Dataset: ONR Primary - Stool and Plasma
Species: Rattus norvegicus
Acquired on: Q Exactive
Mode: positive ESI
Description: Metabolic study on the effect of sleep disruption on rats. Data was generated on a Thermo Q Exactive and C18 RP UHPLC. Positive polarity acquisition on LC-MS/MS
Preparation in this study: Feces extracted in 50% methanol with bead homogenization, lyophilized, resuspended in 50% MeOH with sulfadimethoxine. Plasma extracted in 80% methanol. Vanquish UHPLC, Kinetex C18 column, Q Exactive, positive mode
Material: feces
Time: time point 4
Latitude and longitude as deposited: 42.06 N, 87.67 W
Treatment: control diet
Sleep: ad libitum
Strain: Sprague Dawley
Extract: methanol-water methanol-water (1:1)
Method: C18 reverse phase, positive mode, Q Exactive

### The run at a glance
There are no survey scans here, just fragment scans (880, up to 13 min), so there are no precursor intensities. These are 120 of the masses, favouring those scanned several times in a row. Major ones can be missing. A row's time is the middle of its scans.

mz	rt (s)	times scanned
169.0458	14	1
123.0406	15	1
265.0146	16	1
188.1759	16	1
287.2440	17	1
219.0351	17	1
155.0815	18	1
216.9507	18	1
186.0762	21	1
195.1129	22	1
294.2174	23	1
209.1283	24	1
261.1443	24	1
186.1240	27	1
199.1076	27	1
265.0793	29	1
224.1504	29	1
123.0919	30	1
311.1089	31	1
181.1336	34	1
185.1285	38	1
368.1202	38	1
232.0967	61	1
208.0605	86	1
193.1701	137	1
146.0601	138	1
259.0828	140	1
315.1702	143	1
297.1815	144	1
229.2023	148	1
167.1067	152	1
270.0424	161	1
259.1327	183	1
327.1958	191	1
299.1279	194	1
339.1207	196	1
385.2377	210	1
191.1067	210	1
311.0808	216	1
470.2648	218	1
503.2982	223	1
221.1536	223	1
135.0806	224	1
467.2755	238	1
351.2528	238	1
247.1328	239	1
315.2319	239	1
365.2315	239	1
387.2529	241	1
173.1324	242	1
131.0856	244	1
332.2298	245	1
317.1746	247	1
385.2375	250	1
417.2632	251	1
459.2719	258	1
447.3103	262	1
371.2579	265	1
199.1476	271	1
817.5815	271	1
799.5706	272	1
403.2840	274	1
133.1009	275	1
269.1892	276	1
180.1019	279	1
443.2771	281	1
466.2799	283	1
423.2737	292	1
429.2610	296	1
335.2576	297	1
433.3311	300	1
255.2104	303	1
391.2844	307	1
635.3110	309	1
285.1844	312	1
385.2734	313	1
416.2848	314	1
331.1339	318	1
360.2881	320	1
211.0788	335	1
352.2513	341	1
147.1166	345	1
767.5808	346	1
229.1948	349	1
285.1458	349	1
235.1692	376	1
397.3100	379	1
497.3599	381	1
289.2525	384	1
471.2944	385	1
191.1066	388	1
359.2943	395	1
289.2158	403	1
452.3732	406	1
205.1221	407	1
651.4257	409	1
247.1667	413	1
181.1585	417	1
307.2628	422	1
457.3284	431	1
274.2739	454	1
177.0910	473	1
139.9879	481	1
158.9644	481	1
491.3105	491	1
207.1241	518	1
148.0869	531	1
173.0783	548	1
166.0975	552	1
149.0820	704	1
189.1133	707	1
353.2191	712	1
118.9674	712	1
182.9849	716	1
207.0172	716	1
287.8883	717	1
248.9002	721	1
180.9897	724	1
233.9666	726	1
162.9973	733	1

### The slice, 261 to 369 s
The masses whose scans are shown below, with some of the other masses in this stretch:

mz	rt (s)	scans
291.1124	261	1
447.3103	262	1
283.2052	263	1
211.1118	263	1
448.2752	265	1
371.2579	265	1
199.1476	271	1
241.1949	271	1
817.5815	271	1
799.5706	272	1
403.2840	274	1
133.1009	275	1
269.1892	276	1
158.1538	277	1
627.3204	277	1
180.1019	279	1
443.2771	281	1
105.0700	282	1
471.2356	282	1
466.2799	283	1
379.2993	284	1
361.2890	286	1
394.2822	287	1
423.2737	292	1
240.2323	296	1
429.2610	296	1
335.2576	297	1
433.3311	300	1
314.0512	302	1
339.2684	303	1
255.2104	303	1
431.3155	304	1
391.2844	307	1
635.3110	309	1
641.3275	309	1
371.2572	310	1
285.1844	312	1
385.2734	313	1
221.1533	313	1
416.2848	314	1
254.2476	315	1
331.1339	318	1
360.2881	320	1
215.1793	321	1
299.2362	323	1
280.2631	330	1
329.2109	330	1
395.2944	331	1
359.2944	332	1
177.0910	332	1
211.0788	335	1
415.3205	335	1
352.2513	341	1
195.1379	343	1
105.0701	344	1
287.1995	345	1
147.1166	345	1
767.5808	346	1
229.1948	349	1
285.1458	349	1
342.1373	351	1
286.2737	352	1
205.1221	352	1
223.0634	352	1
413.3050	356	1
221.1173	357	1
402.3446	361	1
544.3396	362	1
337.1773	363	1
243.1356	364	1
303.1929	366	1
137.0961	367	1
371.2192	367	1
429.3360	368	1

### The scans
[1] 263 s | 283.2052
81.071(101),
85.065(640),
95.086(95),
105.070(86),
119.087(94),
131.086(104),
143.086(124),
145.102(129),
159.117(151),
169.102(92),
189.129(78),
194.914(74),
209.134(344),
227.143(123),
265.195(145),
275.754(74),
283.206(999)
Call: Tentatively Etynodiol, C#CC1(O)CCC2C3CCC4=CC(O)CCC4C3CCC21C (C20H28O2, [M+H-H2O]+).
Annotated peaks:
  283.206: C20H27O+ precursor
  265.195: C20H25+
  227.143: C16H19O+
  209.134: C16H17+
  169.102: C13H13+
  159.117: C12H15+
  145.102: C11H13+
  143.086: C11H11+
  131.086: C10H11+
  119.087: C9H11+
  105.070: C8H9+
  95.086: C7H11+
  85.065: C5H9O+
  81.071: C6H9+
Ranked candidates for C20H28O2 [M+H-H2O]+:
  Etynodiol, C#CC1(O)CCC2C3CCC4=CC(O)CCC4C3CCC21C: 0.60
  19-Norprogesterone, CC(=O)C1CCC2C3CCC4=CC(=O)CCC4C3CCC12C: 0.05
  11-cis-3-hydroxyretinal, CC(C=CC=C(C)C=CC1=C(C)CC(O)CC1(C)C)=CC=O: 0.04
  something else: 0.31

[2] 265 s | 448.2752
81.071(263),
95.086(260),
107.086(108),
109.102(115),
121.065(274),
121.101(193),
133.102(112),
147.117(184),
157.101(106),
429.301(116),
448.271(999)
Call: Tentative composition C24H40NaO6+. What was isolated is the M+1 isotope of that ion.

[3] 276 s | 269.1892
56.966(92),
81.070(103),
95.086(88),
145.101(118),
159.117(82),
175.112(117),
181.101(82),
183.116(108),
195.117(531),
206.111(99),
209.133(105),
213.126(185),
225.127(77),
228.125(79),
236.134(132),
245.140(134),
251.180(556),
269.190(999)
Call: Ion formula C19H25O+; adduct and structure open. This scan alone may not settle the call.
Annotated peaks:
  269.190: C19H25O+ precursor
  251.180: C19H23+
  225.127: C16H17O+
  209.133: C16H17+
  195.117: C15H15+
  183.116: C14H15+
  181.101: C14H13+
  175.112: C12H15O+
  159.117: C12H15+
  145.101: C11H13+
  95.086: C7H11+
  81.070: C6H9+

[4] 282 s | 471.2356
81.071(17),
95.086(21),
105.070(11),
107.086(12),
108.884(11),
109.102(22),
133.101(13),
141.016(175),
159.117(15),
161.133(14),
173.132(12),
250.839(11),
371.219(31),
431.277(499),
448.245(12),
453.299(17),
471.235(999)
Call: Tentative composition C25H36NaO7+.

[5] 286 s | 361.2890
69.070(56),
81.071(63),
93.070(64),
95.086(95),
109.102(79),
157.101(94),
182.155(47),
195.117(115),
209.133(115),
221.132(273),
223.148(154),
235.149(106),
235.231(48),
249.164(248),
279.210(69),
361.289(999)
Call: Tentative composition C27H37+.
Annotated peaks:
  361.289: C27H37+ precursor
  249.164: C19H21+
  235.149: C18H19+
  223.148: C17H19+
  209.133: C16H17+
  195.117: C15H15+
  157.101: C12H13+
  109.102: C8H13+
  95.086: C7H11+
  93.070: C7H9+
  81.071: C6H9+
  69.070: C5H9+

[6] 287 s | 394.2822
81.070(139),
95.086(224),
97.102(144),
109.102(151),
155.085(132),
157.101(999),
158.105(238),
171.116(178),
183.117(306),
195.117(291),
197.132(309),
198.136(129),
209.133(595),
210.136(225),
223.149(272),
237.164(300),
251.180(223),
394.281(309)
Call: Ion formula C27H37O2+; adduct and structure open. What was isolated is the M+1 isotope of that ion.

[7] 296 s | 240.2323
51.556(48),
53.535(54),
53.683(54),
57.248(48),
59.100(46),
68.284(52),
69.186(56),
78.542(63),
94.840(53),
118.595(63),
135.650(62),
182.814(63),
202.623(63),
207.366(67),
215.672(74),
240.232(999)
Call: Ion formula C15H30NO+; adduct and structure open. This scan alone may not settle the call.

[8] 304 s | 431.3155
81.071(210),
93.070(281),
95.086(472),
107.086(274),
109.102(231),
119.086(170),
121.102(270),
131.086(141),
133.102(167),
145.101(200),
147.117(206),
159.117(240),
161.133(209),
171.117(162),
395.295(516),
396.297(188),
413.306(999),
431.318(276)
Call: Ion formula C27H43O4+; adduct and structure open. Class: Steroids and steroid derivatives.
Annotated peaks:
  431.318: C27H43O4+ precursor
  413.306: C27H41O3+
  395.295: C27H39O2+
  171.117: C13H15+
  161.133: C12H17+
  159.117: C12H15+
  147.117: C11H15+
  145.101: C11H13+
  133.102: C10H13+
  131.086: C10H11+
  121.102: C9H13+
  119.086: C9H11+
  109.102: C8H13+
  107.086: C8H11+
  95.086: C7H11+
  93.070: C7H9+
  81.071: C6H9+

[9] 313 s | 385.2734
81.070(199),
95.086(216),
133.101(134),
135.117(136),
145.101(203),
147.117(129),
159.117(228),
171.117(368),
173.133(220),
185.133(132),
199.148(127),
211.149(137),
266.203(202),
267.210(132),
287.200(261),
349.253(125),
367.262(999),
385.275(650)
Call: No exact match. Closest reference: 1beta,3alpha,7alpha-Trihydroxy-5beta-cholan-24-oic Acid, CC(CCC(=O)O)C1CCC2C3C(O)CC4CC(O)CC(O)C4(C)C3CCC12C ([M+H-2H2O]+ 373.2737), shifted by +12.0000 (+C). 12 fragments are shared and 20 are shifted. That gives C25H37O3+. The link is tentative.
Annotated peaks:
  385.275: C25H37O3+ precursor
  367.262: C25H35O2+
  349.253: C25H33O+
  266.203: C20H26+•
  211.149: C16H19+
  199.148: C15H19+
  185.133: C14H17+
  173.133: C13H17+
  171.117: C13H15+
  159.117: C12H15+
  147.117: C11H15+
  145.101: C11H13+
  135.117: C10H15+
  133.101: C10H13+
  95.086: C7H11+

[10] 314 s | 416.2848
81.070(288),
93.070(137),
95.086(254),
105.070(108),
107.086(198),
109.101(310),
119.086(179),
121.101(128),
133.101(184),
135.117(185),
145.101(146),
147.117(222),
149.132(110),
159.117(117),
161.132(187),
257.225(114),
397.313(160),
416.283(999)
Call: Small ions: 161.132 C12H17+, 159.117 C12H15+, 149.132 C11H17+, 147.117 C11H15+, 145.101 C11H13+, 135.117 C10H15+, 133.101 C10H13+, 121.101 C9H13+, 119.086 C9H11+, 109.101 C8H13+, 107.086 C8H11+, 105.070 C8H9+, 95.086 C7H11+, 93.070 C7H9+, 81.070 C6H9+.

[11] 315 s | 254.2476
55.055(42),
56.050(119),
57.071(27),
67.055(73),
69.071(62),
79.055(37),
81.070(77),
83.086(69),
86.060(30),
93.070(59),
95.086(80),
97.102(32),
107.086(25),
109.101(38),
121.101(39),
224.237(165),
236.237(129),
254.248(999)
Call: Ion formula C16H32NO+; adduct and structure open.
Annotated peaks:
  254.248: C16H32NO+ precursor
  236.237: C16H30N+
  224.237: C15H30N+
  121.101: C9H13+
  109.101: C8H13+
  107.086: C8H11+
  97.102: C7H13+
  95.086: C7H11+
  93.070: C7H9+
  86.060: C4H8NO+
  83.086: C6H11+
  81.070: C6H9+
  79.055: C6H7+
  69.071: C5H9+
  67.055: C5H7+
  57.071: C4H9+
  56.050: C3H6N+
  55.055: C4H7+

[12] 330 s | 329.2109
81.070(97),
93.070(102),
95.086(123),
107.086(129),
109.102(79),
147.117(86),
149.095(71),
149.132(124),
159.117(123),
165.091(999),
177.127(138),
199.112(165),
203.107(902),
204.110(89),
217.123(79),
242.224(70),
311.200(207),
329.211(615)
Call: Ion formula C21H29O3+; adduct and structure open.
Annotated peaks:
  329.211: C21H29O3+ precursor
  311.200: C21H27O2+
  217.123: C14H17O2+
  203.107: C13H15O2+
  199.112: C14H15O+
  177.127: C12H17O+
  165.091: C10H13O2+
  159.117: C12H15+
  149.132: C11H17+
  147.117: C11H15+
  109.102: C8H13+
  107.086: C8H11+
  95.086: C7H11+
  93.070: C7H9+
  81.070: C6H9+

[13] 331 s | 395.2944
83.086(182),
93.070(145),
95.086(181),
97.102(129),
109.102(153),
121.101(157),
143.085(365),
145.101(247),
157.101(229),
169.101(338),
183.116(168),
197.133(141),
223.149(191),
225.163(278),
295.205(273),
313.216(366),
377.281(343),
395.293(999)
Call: Small ions: 169.101 C13H13+, 157.101 C12H13+, 145.101 C11H13+, 143.085 C11H11+, 121.101 C9H13+, 109.102 C8H13+, 97.102 C7H13+, 95.086 C7H11+, 93.070 C7H9+, 83.086 C6H11+.

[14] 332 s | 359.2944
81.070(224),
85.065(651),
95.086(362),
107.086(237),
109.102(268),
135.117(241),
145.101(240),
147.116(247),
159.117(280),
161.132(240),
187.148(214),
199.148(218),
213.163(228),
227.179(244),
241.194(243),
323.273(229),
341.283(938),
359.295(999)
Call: Ion formula C24H39O2+; adduct and structure open. Class: Steroids and steroid derivatives.
Annotated peaks:
  359.295: C24H39O2+ precursor
  341.283: C24H37O+
  323.273: C24H35+
  227.179: C17H23+
  213.163: C16H21+
  199.148: C15H19+
  187.148: C14H19+
  161.132: C12H17+
  159.117: C12H15+
  147.116: C11H15+
  145.101: C11H13+
  135.117: C10H15+
  109.102: C8H13+
  107.086: C8H11+
  95.086: C7H11+
  85.065: C5H9O+
  81.070: C6H9+

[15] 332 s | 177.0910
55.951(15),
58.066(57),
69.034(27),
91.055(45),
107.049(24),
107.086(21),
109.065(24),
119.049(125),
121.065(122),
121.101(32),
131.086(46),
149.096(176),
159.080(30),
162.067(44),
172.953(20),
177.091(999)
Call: Likely formula C11H12O2 ([M+H]+, ion C11H13O2+).
Annotated peaks:
  177.091: C11H13O2+ precursor
  162.067: C10H10O2+•
  159.080: C11H11O+
  149.096: C10H13O+
  131.086: C10H11+
  121.101: C9H13+
  121.065: C8H9O+
  119.049: C8H7O+
  109.065: C7H9O+
  107.086: C8H11+
  107.049: C7H7O+
  91.055: C7H7+
  69.034: C4H5O+

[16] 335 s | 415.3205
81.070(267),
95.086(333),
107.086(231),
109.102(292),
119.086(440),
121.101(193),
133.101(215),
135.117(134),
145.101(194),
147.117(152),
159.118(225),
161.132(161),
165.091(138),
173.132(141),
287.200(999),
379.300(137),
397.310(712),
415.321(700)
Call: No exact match. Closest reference: Muricholic acid, CC(CCC(=O)O)C1CCC2C3C(O)C(O)C4CC(O)CCC4(C)C3CCC12C ([M+H-2H2O]+ 373.2737), shifted by +42.0470 (+C3H6). (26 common, 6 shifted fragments) Ion formula C27H43O3+. The scaffold is a hypothesis.
Annotated peaks:
  415.321: C27H43O3+ precursor
  397.310: C27H41O2+
  379.300: C27H39O+
  287.200: C19H27O2+
  173.132: C13H17+
  161.132: C12H17+
  159.118: C12H15+
  147.117: C11H15+
  145.101: C11H13+
  135.117: C10H15+
  133.101: C10H13+
  121.101: C9H13+
  119.086: C9H11+
  109.102: C8H13+
  107.086: C8H11+
  95.086: C7H11+
  81.070: C6H9+

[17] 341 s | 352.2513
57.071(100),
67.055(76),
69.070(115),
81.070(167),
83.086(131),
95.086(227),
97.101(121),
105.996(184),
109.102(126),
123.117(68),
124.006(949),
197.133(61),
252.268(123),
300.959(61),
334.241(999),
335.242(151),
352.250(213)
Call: Likely formula C17H37NO4S ([M+H]+, ion C17H38NO4S+). Class: Organic sulfonic acids and derivatives.
Annotated peaks:
  352.250: C17H38NO4S+ precursor
  334.241: C17H36NO3S+
  124.006: C2H6NO3S+
  123.117: C9H15+
  109.102: C8H13+
  105.996: C2H4NO2S+
  97.101: C7H13+
  95.086: C7H11+
  83.086: C6H11+
  81.070: C6H9+
  69.070: C5H9+
  67.055: C5H7+
  57.071: C4H9+

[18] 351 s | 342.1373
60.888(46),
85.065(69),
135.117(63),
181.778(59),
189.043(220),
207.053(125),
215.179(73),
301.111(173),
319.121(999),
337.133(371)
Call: Small ions: 135.117 C10H15+, 85.065 C5H9O+.

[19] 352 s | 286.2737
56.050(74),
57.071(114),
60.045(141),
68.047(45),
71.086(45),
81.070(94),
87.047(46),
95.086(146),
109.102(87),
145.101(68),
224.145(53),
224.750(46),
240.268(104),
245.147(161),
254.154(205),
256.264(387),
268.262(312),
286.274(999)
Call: Ion formula C17H36NO2+; adduct and structure open.
Annotated peaks:
  286.274: C17H36NO2+ precursor
  256.264: C16H34NO+
  240.268: C16H34N+
  109.102: C8H13+
  95.086: C7H11+
  81.070: C6H9+
  71.086: C5H11+
  60.045: C2H6NO+
  57.071: C4H9+
  56.050: C3H6N+
Ranked candidates for C17H35NO2 [M+H]+:
  3-dehydro-15-methylhexadecasphinganine, CC(C)CCCCCCCCCCCC(=O)C(N)CO: 0.14
  2-amino-1-hydroxyheptadecan-3-one, CCCCCCCCCCCCCCC(=O)C(N)CO: 0.04
  something else: 0.82

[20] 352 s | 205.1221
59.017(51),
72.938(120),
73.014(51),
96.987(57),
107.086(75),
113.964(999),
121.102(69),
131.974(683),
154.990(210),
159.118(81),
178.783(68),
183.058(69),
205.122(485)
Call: Likely inorganic or metal-containing ion.

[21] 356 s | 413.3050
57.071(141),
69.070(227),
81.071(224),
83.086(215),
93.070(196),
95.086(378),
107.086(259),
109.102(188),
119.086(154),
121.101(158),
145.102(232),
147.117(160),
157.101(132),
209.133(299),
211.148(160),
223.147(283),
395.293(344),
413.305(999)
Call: Ion formula C27H41O3+; adduct and structure open.
Annotated peaks:
  413.305: C27H41O3+ precursor
  211.148: C16H19+
  209.133: C16H17+
  157.101: C12H13+
  147.117: C11H15+
  145.102: C11H13+
  121.101: C9H13+
  119.086: C9H11+
  109.102: C8H13+
  107.086: C8H11+
  95.086: C7H11+
  93.070: C7H9+
  83.086: C6H11+
  81.071: C6H9+
  69.070: C5H9+
  57.071: C4H9+
Ranked candidates:
  Calcipotriol, C=C1C(=CC=C2CCCC3(C)C2CCC3C(C)C=CC(O)C2CC2)CC(O)CC1O as [M+H]+: 0.18
  7beta,12alpha-Dihydroxy-3-oxo-5beta-cholestan-26-oic acid, CC(CCCC(C)C1CCC2C3C(O)CC4CC(=O)CCC4(C)C3CC(O)C12C)C(=O)O as [M+H-2H2O]+: 0.06
  something else: 0.76

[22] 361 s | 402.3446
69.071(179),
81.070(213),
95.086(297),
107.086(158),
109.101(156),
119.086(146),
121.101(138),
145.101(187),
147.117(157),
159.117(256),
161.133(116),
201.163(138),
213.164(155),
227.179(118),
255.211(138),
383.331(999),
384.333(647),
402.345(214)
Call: Ion formula C27H45O2+; adduct and structure open. Class: Steroids and steroid derivatives. What was isolated is the M+1 isotope of that ion.

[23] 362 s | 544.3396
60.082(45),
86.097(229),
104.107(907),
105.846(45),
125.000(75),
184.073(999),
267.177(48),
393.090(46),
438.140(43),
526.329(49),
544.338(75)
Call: LPC 20:4, C28H50NO7P, [M+H]+; lysophosphatidylcholine by its class-specific fragments.
Annotated peaks:
  544.338: C28H51NO7P+ precursor
  526.329: C28H49NO6P+
  184.073: C5H15NO4P+
  125.000: C2H6O4P+
  104.107: C5H14NO+
  86.097: C5H12N+
  60.082: C3H10N+

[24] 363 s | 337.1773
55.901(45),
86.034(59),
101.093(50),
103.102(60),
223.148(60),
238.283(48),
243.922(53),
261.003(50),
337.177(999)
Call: Tentative composition C20H26NaO3+. This scan alone may not settle the call.

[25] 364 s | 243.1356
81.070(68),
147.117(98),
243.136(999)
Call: Ion formula C14H20NaO2+; adduct and structure open. This ion alone may not settle the call.
Annotated peaks:
  243.136: C14H20NaO2+ precursor
  147.117: C11H15+
  81.070: C6H9+

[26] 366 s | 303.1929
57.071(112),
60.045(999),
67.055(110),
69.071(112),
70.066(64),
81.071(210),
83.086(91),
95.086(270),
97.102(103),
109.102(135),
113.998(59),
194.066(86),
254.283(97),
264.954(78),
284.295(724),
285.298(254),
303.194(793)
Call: Small ions: 109.102 C8H13+, 97.102 C7H13+, 95.086 C7H11+, 81.071 C6H9+, 67.055 C5H7+.

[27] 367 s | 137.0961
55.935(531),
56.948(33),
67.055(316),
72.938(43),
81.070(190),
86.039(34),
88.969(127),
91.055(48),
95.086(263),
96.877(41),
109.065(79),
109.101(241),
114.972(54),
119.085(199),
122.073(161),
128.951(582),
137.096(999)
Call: Ion formula C9H13O+; adduct and structure open.
Annotated peaks:
  137.096: C9H13O+ precursor
  122.073: C8H10O+•
  119.085: C9H11+
  109.101: C8H13+
  109.065: C7H9O+
  95.086: C7H11+
  91.055: C7H7+
  81.070: C6H9+
  67.055: C5H7+

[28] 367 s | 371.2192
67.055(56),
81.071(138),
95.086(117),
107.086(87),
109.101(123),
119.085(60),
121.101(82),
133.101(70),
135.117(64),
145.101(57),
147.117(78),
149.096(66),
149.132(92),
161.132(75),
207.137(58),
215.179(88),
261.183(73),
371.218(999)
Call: Likely formula C21H32O4 ([M+Na]+, ion C21H32NaO4+).
Annotated peaks:
  371.218: C21H32NaO4+ precursor
  261.183: C15H26NaO2+
  215.179: C16H23+
  161.132: C12H17+
  149.132: C11H17+
  149.096: C10H13O+
  147.117: C11H15+
  145.101: C11H13+
  135.117: C10H15+
  133.101: C10H13+
  121.101: C9H13+
  119.085: C9H11+
  109.101: C8H13+
  107.086: C8H11+
  95.086: C7H11+
  81.071: C6H9+
  67.055: C5H7+

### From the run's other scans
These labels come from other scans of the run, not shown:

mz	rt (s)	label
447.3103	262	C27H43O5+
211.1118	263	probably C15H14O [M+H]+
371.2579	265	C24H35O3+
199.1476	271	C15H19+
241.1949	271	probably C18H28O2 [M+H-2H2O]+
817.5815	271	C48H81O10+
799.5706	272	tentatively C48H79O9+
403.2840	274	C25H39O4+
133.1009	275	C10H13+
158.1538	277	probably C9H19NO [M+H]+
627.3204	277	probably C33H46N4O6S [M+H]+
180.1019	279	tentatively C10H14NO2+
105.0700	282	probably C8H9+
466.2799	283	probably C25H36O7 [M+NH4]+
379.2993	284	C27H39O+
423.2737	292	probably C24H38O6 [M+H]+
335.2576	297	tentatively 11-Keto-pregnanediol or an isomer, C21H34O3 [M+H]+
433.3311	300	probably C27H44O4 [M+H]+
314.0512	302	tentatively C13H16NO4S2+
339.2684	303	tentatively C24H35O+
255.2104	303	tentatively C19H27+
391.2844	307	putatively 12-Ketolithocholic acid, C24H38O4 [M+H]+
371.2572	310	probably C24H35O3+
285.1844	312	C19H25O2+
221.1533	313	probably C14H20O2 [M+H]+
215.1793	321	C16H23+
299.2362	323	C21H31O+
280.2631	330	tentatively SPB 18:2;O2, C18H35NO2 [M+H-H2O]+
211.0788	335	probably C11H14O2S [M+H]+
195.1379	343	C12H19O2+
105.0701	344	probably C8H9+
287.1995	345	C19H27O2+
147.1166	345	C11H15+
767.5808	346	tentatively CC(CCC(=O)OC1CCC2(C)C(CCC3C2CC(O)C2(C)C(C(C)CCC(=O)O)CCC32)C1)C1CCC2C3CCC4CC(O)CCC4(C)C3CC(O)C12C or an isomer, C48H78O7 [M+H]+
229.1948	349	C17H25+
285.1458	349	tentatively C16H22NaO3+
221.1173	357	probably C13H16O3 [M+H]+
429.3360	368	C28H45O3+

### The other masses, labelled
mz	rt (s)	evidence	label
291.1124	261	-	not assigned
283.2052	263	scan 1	tentatively Etynodiol, C20H28O2 [M+H-H2O]+
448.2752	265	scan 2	perhaps an isotope peak of C24H40NaO6+
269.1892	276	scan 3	probably C19H25O+
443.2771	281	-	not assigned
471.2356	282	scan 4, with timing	probably [M+Na]+ of the molecule that gives 466.2799 (C25H36O7)
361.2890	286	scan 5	tentatively C27H37+
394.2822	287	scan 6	perhaps an isotope peak of C27H37O2+
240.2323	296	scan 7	probably C15H30NO+
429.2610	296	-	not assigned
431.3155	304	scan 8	C27H43O4+
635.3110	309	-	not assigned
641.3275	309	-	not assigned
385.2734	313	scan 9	C25H37O3+
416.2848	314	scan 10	not assigned
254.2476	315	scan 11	C16H32NO+
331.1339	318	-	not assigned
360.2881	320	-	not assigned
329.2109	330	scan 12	C21H29O3+
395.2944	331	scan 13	not assigned
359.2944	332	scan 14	C24H39O2+
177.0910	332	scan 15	probably C11H12O2 [M+H]+
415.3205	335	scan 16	C27H43O3+
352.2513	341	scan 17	probably C17H37NO4S [M+H]+
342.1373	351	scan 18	not assigned
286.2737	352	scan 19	C17H36NO2+
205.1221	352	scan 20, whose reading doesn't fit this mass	not assigned
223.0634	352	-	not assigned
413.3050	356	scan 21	C27H41O3+
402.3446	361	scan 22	perhaps an isotope peak of C27H45O2+
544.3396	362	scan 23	LPC 20:4, C28H50NO7P [M+H]+
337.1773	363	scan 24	tentatively C20H26NaO3+
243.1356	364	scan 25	probably C14H20NaO2+
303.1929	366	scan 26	not assigned
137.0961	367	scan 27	C9H13O+
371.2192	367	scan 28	probably C21H32O4 [M+Na]+

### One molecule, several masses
- At 283 s, 2 masses probably come from one molecule, C25H36O7: 466.2799 [M+NH4]+ and 471.2356 [M+Na]+.